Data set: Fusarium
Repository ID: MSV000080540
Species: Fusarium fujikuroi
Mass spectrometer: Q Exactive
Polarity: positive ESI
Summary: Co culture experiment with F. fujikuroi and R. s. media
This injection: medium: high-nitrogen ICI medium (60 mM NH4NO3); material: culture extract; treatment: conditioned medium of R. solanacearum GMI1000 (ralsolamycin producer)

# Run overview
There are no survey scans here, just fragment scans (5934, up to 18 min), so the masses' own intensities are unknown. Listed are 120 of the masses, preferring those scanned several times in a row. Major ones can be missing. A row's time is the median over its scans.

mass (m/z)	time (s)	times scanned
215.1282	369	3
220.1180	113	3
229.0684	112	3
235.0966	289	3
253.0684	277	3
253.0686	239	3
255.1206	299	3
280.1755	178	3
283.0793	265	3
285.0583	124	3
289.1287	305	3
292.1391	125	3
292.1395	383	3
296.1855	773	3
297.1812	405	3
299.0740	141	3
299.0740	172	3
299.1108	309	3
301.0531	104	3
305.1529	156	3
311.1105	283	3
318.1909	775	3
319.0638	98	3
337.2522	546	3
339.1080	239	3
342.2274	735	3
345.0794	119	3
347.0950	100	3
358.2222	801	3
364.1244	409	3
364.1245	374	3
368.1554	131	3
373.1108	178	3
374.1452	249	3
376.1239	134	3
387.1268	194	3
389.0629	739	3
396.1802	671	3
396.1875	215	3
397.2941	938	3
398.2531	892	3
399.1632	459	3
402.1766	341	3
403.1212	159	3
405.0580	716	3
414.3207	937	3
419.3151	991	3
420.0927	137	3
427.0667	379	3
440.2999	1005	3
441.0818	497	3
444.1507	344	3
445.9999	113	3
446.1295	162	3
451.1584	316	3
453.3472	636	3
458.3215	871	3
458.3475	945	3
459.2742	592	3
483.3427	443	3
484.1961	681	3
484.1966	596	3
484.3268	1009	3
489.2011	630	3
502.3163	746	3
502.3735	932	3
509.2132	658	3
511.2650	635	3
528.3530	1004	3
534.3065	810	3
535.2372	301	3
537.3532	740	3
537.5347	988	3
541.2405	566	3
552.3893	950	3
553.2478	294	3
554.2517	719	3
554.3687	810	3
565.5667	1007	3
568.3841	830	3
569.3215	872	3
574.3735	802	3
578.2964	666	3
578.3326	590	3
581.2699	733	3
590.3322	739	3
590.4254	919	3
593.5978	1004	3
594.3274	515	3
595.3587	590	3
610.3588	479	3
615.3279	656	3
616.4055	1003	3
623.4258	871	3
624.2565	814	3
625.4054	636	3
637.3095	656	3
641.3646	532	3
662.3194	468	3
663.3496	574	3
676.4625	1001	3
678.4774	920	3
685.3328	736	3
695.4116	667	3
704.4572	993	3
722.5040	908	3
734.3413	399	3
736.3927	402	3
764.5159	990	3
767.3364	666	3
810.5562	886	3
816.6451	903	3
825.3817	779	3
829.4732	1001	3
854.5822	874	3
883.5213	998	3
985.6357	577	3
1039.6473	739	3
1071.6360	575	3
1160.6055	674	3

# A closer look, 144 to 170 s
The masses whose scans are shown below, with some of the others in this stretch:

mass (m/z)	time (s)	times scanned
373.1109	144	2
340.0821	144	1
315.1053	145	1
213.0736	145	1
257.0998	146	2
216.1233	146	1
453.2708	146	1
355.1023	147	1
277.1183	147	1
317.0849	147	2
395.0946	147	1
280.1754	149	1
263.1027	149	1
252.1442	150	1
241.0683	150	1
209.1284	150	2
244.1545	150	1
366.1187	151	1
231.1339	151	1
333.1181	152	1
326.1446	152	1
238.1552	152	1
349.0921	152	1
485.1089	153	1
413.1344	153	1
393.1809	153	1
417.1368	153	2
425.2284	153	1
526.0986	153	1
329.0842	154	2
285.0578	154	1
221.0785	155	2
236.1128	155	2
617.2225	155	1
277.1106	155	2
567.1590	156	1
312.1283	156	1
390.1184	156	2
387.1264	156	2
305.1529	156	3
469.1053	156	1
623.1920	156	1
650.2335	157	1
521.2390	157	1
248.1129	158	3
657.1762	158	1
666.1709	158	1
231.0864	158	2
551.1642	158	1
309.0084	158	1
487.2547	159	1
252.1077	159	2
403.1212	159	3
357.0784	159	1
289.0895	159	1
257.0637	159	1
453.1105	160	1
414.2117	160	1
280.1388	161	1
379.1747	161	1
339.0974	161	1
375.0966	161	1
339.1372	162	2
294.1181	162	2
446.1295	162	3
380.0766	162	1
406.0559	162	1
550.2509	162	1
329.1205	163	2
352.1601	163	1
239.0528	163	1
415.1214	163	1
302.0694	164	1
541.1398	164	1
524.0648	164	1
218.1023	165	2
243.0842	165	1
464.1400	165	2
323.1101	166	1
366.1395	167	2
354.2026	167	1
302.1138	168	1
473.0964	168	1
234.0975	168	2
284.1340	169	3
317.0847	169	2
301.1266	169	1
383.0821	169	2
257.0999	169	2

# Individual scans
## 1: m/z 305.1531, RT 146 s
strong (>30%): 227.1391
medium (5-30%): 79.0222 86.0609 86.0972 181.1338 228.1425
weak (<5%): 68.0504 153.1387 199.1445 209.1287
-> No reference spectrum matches. Formula candidates: C13H25N2O4S+ 0.30. By mass alone: 86.0972 C5H12N+, 86.0609 C4H8NO+.

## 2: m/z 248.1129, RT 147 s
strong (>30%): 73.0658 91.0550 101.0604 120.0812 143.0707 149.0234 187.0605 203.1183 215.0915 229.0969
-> Ion C10H18NO6+, likely [M+H]+ of C10H17NO6; structure open. Estimated probability 0.76.
Fragment ions: 73.0658: C4H9O+ (loss of C6H9NO5); 91.0550: C7H7+; 101.0604: C5H9O2+ (loss of C5H9NO4); 120.0812: C8H10N+; 149.0234: C8H5O3+; 187.0605: C8H11O5+ (loss of C2H7NO)

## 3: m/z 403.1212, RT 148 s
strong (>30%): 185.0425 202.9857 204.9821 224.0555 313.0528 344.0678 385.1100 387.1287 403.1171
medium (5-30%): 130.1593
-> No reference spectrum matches. Formula: undetermined. By mass alone: 130.1593 C8H20N+.

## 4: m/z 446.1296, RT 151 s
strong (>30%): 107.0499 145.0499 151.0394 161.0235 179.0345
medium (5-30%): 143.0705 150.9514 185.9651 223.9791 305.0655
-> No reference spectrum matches. Formula: undetermined. By mass alone: 107.0499 C7H7O+.

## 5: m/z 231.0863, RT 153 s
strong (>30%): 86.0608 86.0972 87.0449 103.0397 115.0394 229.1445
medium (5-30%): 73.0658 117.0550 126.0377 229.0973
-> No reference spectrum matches. Formula: undetermined. By mass alone: 117.0550 C5H9O3+, 115.0394 C5H7O3+, 103.0397 C4H7O3+, 87.0449 C4H7O2+, 86.0608 C4H8NO+.

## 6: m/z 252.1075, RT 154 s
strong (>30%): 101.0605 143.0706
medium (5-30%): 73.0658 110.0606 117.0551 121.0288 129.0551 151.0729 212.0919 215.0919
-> Ion C9H18NO7+, likely [M+NH4]+ of C9H14O7; structure open. Estimated probability 0.84.
Fragment ions: 73.0658: C4H9O+ (loss of C5H9NO6); 101.0605: C5H9O2+ (loss of C4H9NO5); 117.0551: C5H9O3+ (loss of C4H9NO4); 121.0288: C7H5O2+; 129.0551: C6H9O3+ (loss of C3H9NO4)

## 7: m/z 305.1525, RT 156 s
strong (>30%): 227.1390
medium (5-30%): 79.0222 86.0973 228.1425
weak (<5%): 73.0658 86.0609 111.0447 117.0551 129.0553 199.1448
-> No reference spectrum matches. Formula candidates: C13H25N2O4S+ 0.78. The first would be C13H24N2O4S as [M+H]+. Assuming C13H25N2O4S+: fragment formulas: 227.1390 C11H19N2O3+, 86.0973 C5H12N+, 79.0222 C2H7OS+.

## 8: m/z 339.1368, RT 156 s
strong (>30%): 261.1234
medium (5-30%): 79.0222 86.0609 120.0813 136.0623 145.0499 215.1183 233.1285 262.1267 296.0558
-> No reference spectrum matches. Formula candidates: C16H23N2O4S+ 0.42. By mass alone: 136.0623 C5H6N5+, 120.0813 C8H10N+, 86.0609 C4H8NO+.

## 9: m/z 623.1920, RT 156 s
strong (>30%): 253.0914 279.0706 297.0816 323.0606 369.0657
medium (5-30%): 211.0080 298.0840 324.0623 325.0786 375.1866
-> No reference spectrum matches. Formula: undetermined.

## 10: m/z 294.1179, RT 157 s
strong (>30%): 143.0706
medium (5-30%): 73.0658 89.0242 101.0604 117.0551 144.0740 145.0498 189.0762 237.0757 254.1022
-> Ion C11H20NO8+, likely [M+NH4]+ of C11H16O8; structure open. Estimated probability 0.75.
Fragment ions: 73.0658: C4H9O+; 89.0242: C3H5O3+; 101.0604: C5H9O2+ (loss of C6H11NO6); 117.0551: C5H9O3+ (loss of C6H11NO5); 145.0498: C6H9O4+ (loss of C5H11NO4); 189.0762: C8H13O5+ (loss of C3H7NO3)

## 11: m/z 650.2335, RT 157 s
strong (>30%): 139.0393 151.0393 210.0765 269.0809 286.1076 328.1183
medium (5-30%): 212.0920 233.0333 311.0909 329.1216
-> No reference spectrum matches. Formula candidates: C33H36N3O11+ 0.12. By mass alone: 139.0393 C7H7O3+.

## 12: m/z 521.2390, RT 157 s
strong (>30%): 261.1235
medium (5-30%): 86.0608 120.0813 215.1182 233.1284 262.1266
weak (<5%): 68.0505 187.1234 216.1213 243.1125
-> Ion formula C28H33N4O6+; adduct and structure open. Estimated probability 1.00. Class: Carboxylic acids and derivatives.
Fragment ions: 86.0608: C4H8NO+; 120.0813: C8H10N+; 215.1182: C13H15N2O+; 233.1284: C13H17N2O2+; 261.1235: C14H17N2O3+

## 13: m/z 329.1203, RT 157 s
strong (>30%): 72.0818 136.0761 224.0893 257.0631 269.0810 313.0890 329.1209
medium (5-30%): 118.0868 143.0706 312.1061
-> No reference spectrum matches. Formula: undetermined. By mass alone: 118.0868 C5H12NO2+.

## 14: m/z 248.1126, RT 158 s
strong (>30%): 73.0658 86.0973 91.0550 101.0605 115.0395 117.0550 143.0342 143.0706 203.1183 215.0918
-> Ion C10H18NO6+, likely [M+H]+ of C10H17NO6; structure open. Estimated probability 0.77.
Fragment ions: 73.0658: C4H9O+ (loss of C6H9NO5); 86.0973: C5H12N+ (loss of C5H6O6); 91.0550: C7H7+; 101.0605: C5H9O2+ (loss of C5H9NO4); 115.0395: C5H7O3+ (loss of C5H11NO3); 117.0550: C5H9O3+ (loss of C5H9NO3); 143.0342: C6H7O4+ (loss of C4H11NO2)

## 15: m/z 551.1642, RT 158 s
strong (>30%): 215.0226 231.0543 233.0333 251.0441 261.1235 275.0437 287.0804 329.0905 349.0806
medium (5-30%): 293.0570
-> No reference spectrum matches. Formula: undetermined.

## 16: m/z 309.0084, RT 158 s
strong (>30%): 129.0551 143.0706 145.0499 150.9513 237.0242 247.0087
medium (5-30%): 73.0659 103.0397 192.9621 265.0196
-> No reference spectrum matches. Formula: undetermined. Precursor loses CO2 to 265.0196. By mass alone: 103.0397 C4H7O3+.

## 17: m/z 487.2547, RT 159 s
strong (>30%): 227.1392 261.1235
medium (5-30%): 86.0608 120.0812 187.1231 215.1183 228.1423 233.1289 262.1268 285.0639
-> Ion C25H35N4O6+, likely [M+H]+ of C25H34N4O6; structure open. Estimated probability 0.91. Class: Carboxylic acids and derivatives.
Fragment ions: 86.0608: C4H8NO+; 120.0812: C8H10N+; 187.1231: C12H15N2+; 215.1183: C13H15N2O+; 227.1392: C11H19N2O3+; 233.1289: C13H17N2O2+; 261.1235: C14H17N2O3+
Chance of each structure for C25H34N4O6 [M+H]+: 49% Cereusitin A, CC(C)CC1NC(=O)C2CC(O)CN2C(=O)C(Cc2ccccc2)NC(=O)C2CC(O)CN2C1=O; 51% something else

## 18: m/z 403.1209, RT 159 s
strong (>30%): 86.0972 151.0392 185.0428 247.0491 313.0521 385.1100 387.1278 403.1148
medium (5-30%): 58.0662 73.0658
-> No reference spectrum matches. Formula: undetermined. By mass alone: 86.0972 C5H12N+.

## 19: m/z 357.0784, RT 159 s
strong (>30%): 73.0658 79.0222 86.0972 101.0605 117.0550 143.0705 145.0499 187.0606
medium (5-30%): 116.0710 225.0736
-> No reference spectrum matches. Formula candidates: C11H21N2O7S2+ 0.40. By mass alone: 117.0550 C5H9O3+, 116.0710 C5H10NO2+, 101.0605 C5H9O2+, 86.0972 C5H12N+.

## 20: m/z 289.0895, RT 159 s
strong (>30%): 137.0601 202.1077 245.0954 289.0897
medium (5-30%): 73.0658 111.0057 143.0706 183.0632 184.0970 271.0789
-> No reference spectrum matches. Formula: undetermined.

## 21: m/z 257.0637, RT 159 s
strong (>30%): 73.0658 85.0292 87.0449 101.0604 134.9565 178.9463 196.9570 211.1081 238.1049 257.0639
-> Appears at about the same time as scan 6, and together they fit one molecule, C9H14O7, as [M+NH4]+ there and [M+Na]+ here. Going by this scan only: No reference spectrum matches. Formula: undetermined. By mass alone: 101.0604 C5H9O2+, 87.0449 C4H7O2+, 85.0292 C4H5O2+.

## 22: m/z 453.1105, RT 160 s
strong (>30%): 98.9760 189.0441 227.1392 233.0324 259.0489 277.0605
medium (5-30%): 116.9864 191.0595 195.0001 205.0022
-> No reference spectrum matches. Formula: undetermined.

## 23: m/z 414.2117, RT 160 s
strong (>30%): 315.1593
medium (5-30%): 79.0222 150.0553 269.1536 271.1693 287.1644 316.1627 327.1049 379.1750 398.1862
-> Ion C20H32NO8+, likely [M+NH4]+ of C20H28O8; structure open. Estimated probability 0.89.
Fragment ions: 150.0553: C8H8NO2+; 269.1536: C18H21O2+; 271.1693: C18H23O2+; 287.1644: C18H23O3+; 315.1593: C19H23O4+; 379.1750: C20H27O7+ (loss of H2O + NH3)

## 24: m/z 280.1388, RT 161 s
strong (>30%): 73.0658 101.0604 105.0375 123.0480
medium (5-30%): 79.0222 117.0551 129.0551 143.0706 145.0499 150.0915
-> Ion formula C11H22NO7+; adduct and structure open. A better scan would help confirm this. Estimated probability 0.90.
Fragment ions: 73.0658: C4H9O+; 101.0604: C5H9O2+ (loss of C6H13NO5); 117.0551: C5H9O3+ (loss of C6H13NO4); 129.0551: C6H9O3+ (loss of C5H13NO4); 145.0499: C6H9O4+ (loss of C5H13NO3); 150.0915: C9H12NO+

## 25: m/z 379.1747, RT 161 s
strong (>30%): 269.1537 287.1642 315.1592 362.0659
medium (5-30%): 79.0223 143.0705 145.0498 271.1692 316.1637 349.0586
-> Comes out with scan 23, and together they fit one molecule, C20H28O8, as [M+NH4]+ there and [M+H-H2O]+ here. So this ion is probably C20H27O7+.
Fragment ions: 145.0498: C6H9O4+; 269.1537: C18H21O2+ (loss of C2H6O5); 271.1692: C18H23O2+ (loss of C2H4O5); 287.1642: C18H23O3+ (loss of C2H4O4); 315.1592: C19H23O4+ (loss of CH2O2 + H2O)

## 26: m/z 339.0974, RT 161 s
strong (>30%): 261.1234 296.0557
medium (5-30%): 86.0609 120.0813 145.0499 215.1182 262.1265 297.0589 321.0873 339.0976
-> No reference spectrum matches. Formula: undetermined. Precursor loses H2O to 321.0873. By mass alone: 120.0813 C8H10N+, 86.0609 C4H8NO+.

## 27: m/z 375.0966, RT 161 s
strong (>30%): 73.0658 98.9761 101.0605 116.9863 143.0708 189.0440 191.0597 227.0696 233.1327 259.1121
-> Reads as metal adduct ion. Estimated probability 0.61.

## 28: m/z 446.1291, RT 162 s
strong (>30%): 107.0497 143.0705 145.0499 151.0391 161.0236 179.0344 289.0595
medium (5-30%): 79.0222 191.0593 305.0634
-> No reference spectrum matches. Formula: undetermined. By mass alone: 107.0497 C7H7O+.

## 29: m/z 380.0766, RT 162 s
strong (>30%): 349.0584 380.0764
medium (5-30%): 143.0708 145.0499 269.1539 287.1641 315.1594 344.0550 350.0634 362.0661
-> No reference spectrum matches. Formula: undetermined.

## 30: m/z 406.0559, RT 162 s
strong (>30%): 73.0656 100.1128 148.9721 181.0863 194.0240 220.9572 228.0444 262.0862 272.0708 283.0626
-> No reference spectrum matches. Formula: undetermined. By mass alone: 100.1128 C6H14N+, 73.0656 C4H9O+.

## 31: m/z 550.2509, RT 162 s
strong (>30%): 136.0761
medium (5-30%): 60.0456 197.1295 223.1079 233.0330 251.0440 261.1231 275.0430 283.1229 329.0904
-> Ion C25H36N5O9+, likely [M+H]+ of C25H35N5O9; structure open. Estimated probability 0.90. Class: Polypeptides. A better scan would help confirm this.
Fragment ions: 60.0456: C2H6NO+; 136.0761: C8H10NO+; 197.1295: C10H17N2O2+; 223.1079: C11H15N2O3+; 283.1229: C20H15N2+
Chance of each structure for C25H35N5O9 [M+H]+: 10% CC(C)CC(NC(=O)C1CCC(=O)N1)C(=O)NC(CO)C(=O)NC(Cc1ccc(O)cc1)C(=O)NCC(=O)O (in silico); 3% CCC(C)C(NC(=O)C1CCC(=O)N1)C(=O)NC(CO)C(=O)NC(Cc1ccc(O)cc1)C(=O)NCC(=O)O (in silico); 87% something else

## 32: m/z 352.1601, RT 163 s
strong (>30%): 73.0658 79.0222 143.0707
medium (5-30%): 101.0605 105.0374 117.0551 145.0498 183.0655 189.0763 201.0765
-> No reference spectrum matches. Formula: undetermined. By mass alone: 117.0551 C5H9O3+, 101.0605 C5H9O2+.

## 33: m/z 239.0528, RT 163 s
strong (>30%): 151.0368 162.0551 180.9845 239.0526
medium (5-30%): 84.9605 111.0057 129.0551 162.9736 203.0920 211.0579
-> Ion formula C9H12NaO6+; adduct and structure open. Another ion of the same compound would help confirm this.

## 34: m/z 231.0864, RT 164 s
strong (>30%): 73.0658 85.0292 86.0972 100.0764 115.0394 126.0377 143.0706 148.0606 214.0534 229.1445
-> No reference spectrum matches. Formula: undetermined. Precursor loses C6H10O4 to 85.0292. By mass alone: 115.0394 C5H7O3+, 100.0764 C5H10NO+, 85.0292 C4H5O2+.

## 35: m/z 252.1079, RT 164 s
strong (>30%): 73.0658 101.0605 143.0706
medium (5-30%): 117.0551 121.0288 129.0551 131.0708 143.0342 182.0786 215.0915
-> Ion C9H18NO7+, likely [M+NH4]+ of C9H14O7; structure open. Estimated probability 0.84.
Fragment ions: 73.0658: C4H9O+ (loss of C5H9NO6); 101.0605: C5H9O2+ (loss of C4H9NO5); 117.0551: C5H9O3+ (loss of C4H9NO4); 121.0288: C7H5O2+; 129.0551: C6H9O3+ (loss of C3H9NO4); 131.0708: C6H11O3+ (loss of C3H7NO4); 143.0342: C6H7O4+

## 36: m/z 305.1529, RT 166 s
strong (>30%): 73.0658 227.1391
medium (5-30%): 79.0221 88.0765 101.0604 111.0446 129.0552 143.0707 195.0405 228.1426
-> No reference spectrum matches. Formula: undetermined. By mass alone: 129.0552 C6H9O3+, 111.0446 C6H7O2+, 101.0604 C5H9O2+, 88.0765 C4H10NO+.

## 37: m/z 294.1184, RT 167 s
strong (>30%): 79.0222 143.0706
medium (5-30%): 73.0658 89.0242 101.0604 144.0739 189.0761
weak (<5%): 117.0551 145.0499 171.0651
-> Ion C11H20NO8+, likely [M+NH4]+ of C11H16O8; structure open. Estimated probability 0.75.
Fragment ions: 73.0658: C4H9O+; 89.0242: C3H5O3+; 101.0604: C5H9O2+ (loss of C6H11NO6); 189.0761: C8H13O5+ (loss of C3H7NO3)

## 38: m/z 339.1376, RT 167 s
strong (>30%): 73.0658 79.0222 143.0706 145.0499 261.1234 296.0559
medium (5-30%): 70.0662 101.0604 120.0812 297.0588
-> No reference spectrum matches. Formula: undetermined. By mass alone: 120.0812 C8H10N+, 101.0604 C5H9O2+.

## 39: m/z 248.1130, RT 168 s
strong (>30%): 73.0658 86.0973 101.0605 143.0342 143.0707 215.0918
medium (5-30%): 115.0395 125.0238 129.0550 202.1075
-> Ion C10H18NO6+, likely [M+H]+ of C10H17NO6; structure open. Estimated probability 0.76.
Fragment ions: 73.0658: C4H9O+ (loss of C6H9NO5); 86.0973: C5H12N+ (loss of C5H6O6); 101.0605: C5H9O2+ (loss of C5H9NO4); 115.0395: C5H7O3+ (loss of C5H11NO3); 125.0238: C6H5O3+; 129.0550: C6H9O3+ (loss of C4H9NO3); 143.0342: C6H7O4+ (loss of C4H11NO2); 202.1075: C9H16NO4+ (loss of CH2O2)

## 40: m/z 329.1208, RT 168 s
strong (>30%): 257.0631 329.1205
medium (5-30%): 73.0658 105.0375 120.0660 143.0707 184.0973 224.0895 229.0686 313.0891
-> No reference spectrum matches. Formula: undetermined. By mass alone: 120.0660 C4H10NO3+.

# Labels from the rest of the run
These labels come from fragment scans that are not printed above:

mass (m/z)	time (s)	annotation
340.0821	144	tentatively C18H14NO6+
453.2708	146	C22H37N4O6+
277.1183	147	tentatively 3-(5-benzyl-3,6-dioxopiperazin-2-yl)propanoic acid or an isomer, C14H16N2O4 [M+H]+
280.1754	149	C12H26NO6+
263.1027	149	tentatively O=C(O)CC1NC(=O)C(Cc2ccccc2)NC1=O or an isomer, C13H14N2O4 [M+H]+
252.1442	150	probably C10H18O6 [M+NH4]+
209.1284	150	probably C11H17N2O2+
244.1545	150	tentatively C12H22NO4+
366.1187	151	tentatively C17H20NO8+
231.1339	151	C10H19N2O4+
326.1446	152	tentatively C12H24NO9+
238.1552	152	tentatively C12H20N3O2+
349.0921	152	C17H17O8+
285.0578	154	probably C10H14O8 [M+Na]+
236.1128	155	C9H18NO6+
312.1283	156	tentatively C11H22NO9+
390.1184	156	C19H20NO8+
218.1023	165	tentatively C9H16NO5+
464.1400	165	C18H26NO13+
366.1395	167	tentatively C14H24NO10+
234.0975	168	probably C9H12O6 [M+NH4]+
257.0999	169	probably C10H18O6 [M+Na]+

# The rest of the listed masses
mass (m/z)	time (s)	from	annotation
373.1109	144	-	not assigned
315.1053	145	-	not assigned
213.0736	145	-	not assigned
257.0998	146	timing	probably [M+Na]+ of the molecule that gives 252.1442 (C10H18O6)
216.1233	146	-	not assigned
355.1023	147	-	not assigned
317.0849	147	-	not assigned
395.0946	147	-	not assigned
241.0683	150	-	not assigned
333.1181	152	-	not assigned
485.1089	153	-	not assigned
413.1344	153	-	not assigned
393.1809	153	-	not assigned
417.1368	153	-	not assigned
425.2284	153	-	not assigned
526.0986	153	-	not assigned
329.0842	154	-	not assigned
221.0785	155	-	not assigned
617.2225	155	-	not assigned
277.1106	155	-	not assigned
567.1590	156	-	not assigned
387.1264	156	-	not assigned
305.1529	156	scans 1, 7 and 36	not assigned
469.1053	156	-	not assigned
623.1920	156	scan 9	not assigned
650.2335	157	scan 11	not assigned
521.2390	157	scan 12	C28H33N4O6+
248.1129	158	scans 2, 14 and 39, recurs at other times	probably C10H17NO6 [M+H]+ (perhaps background, or a peak's tail)
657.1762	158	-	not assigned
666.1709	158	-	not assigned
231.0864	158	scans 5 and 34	not assigned
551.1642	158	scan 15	not assigned
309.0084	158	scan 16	not assigned
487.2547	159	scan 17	probably C25H34N4O6 [M+H]+
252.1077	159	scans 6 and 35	probably C9H14O7 [M+NH4]+
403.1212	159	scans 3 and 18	not assigned
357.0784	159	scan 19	not assigned
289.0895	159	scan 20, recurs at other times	not assigned (perhaps background, or a peak's tail)
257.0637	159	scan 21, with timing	probably [M+Na]+ of the molecule that gives 252.1077 (C9H14O7)
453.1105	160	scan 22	not assigned
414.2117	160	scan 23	probably C20H28O8 [M+NH4]+
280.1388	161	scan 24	probably C11H22NO7+
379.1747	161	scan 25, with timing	probably [M+H-H2O]+ of the molecule that gives 414.2117 (C20H28O8)
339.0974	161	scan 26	not assigned
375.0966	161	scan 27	probably a metal adduct ion
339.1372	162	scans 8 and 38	not assigned
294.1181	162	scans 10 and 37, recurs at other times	probably C11H16O8 [M+NH4]+ (perhaps background, or a peak's tail)
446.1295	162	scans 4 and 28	not assigned
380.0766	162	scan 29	not assigned
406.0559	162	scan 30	not assigned
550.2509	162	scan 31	probably C25H35N5O9 [M+H]+
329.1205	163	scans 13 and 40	not assigned
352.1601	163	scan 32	not assigned
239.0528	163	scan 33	probably C9H12NaO6+
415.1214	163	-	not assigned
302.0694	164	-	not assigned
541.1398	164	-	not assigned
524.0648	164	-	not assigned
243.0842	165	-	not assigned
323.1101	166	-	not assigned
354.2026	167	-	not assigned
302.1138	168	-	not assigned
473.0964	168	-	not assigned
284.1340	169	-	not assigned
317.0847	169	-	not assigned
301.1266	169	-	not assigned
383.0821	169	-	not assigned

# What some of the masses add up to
- At 150 s, 2 masses probably come from one molecule, C10H18O6: 252.1442 [M+NH4]+ and 257.0998 [M+Na]+.
- At 159 s, 2 masses probably come from one molecule, C9H14O7: 252.1077 [M+NH4]+ and 257.0637 [M+Na]+.
- At 160 s, 2 masses probably come from one molecule, C20H28O8: 414.2117 [M+NH4]+ and 379.1747 [M+H-H2O]+.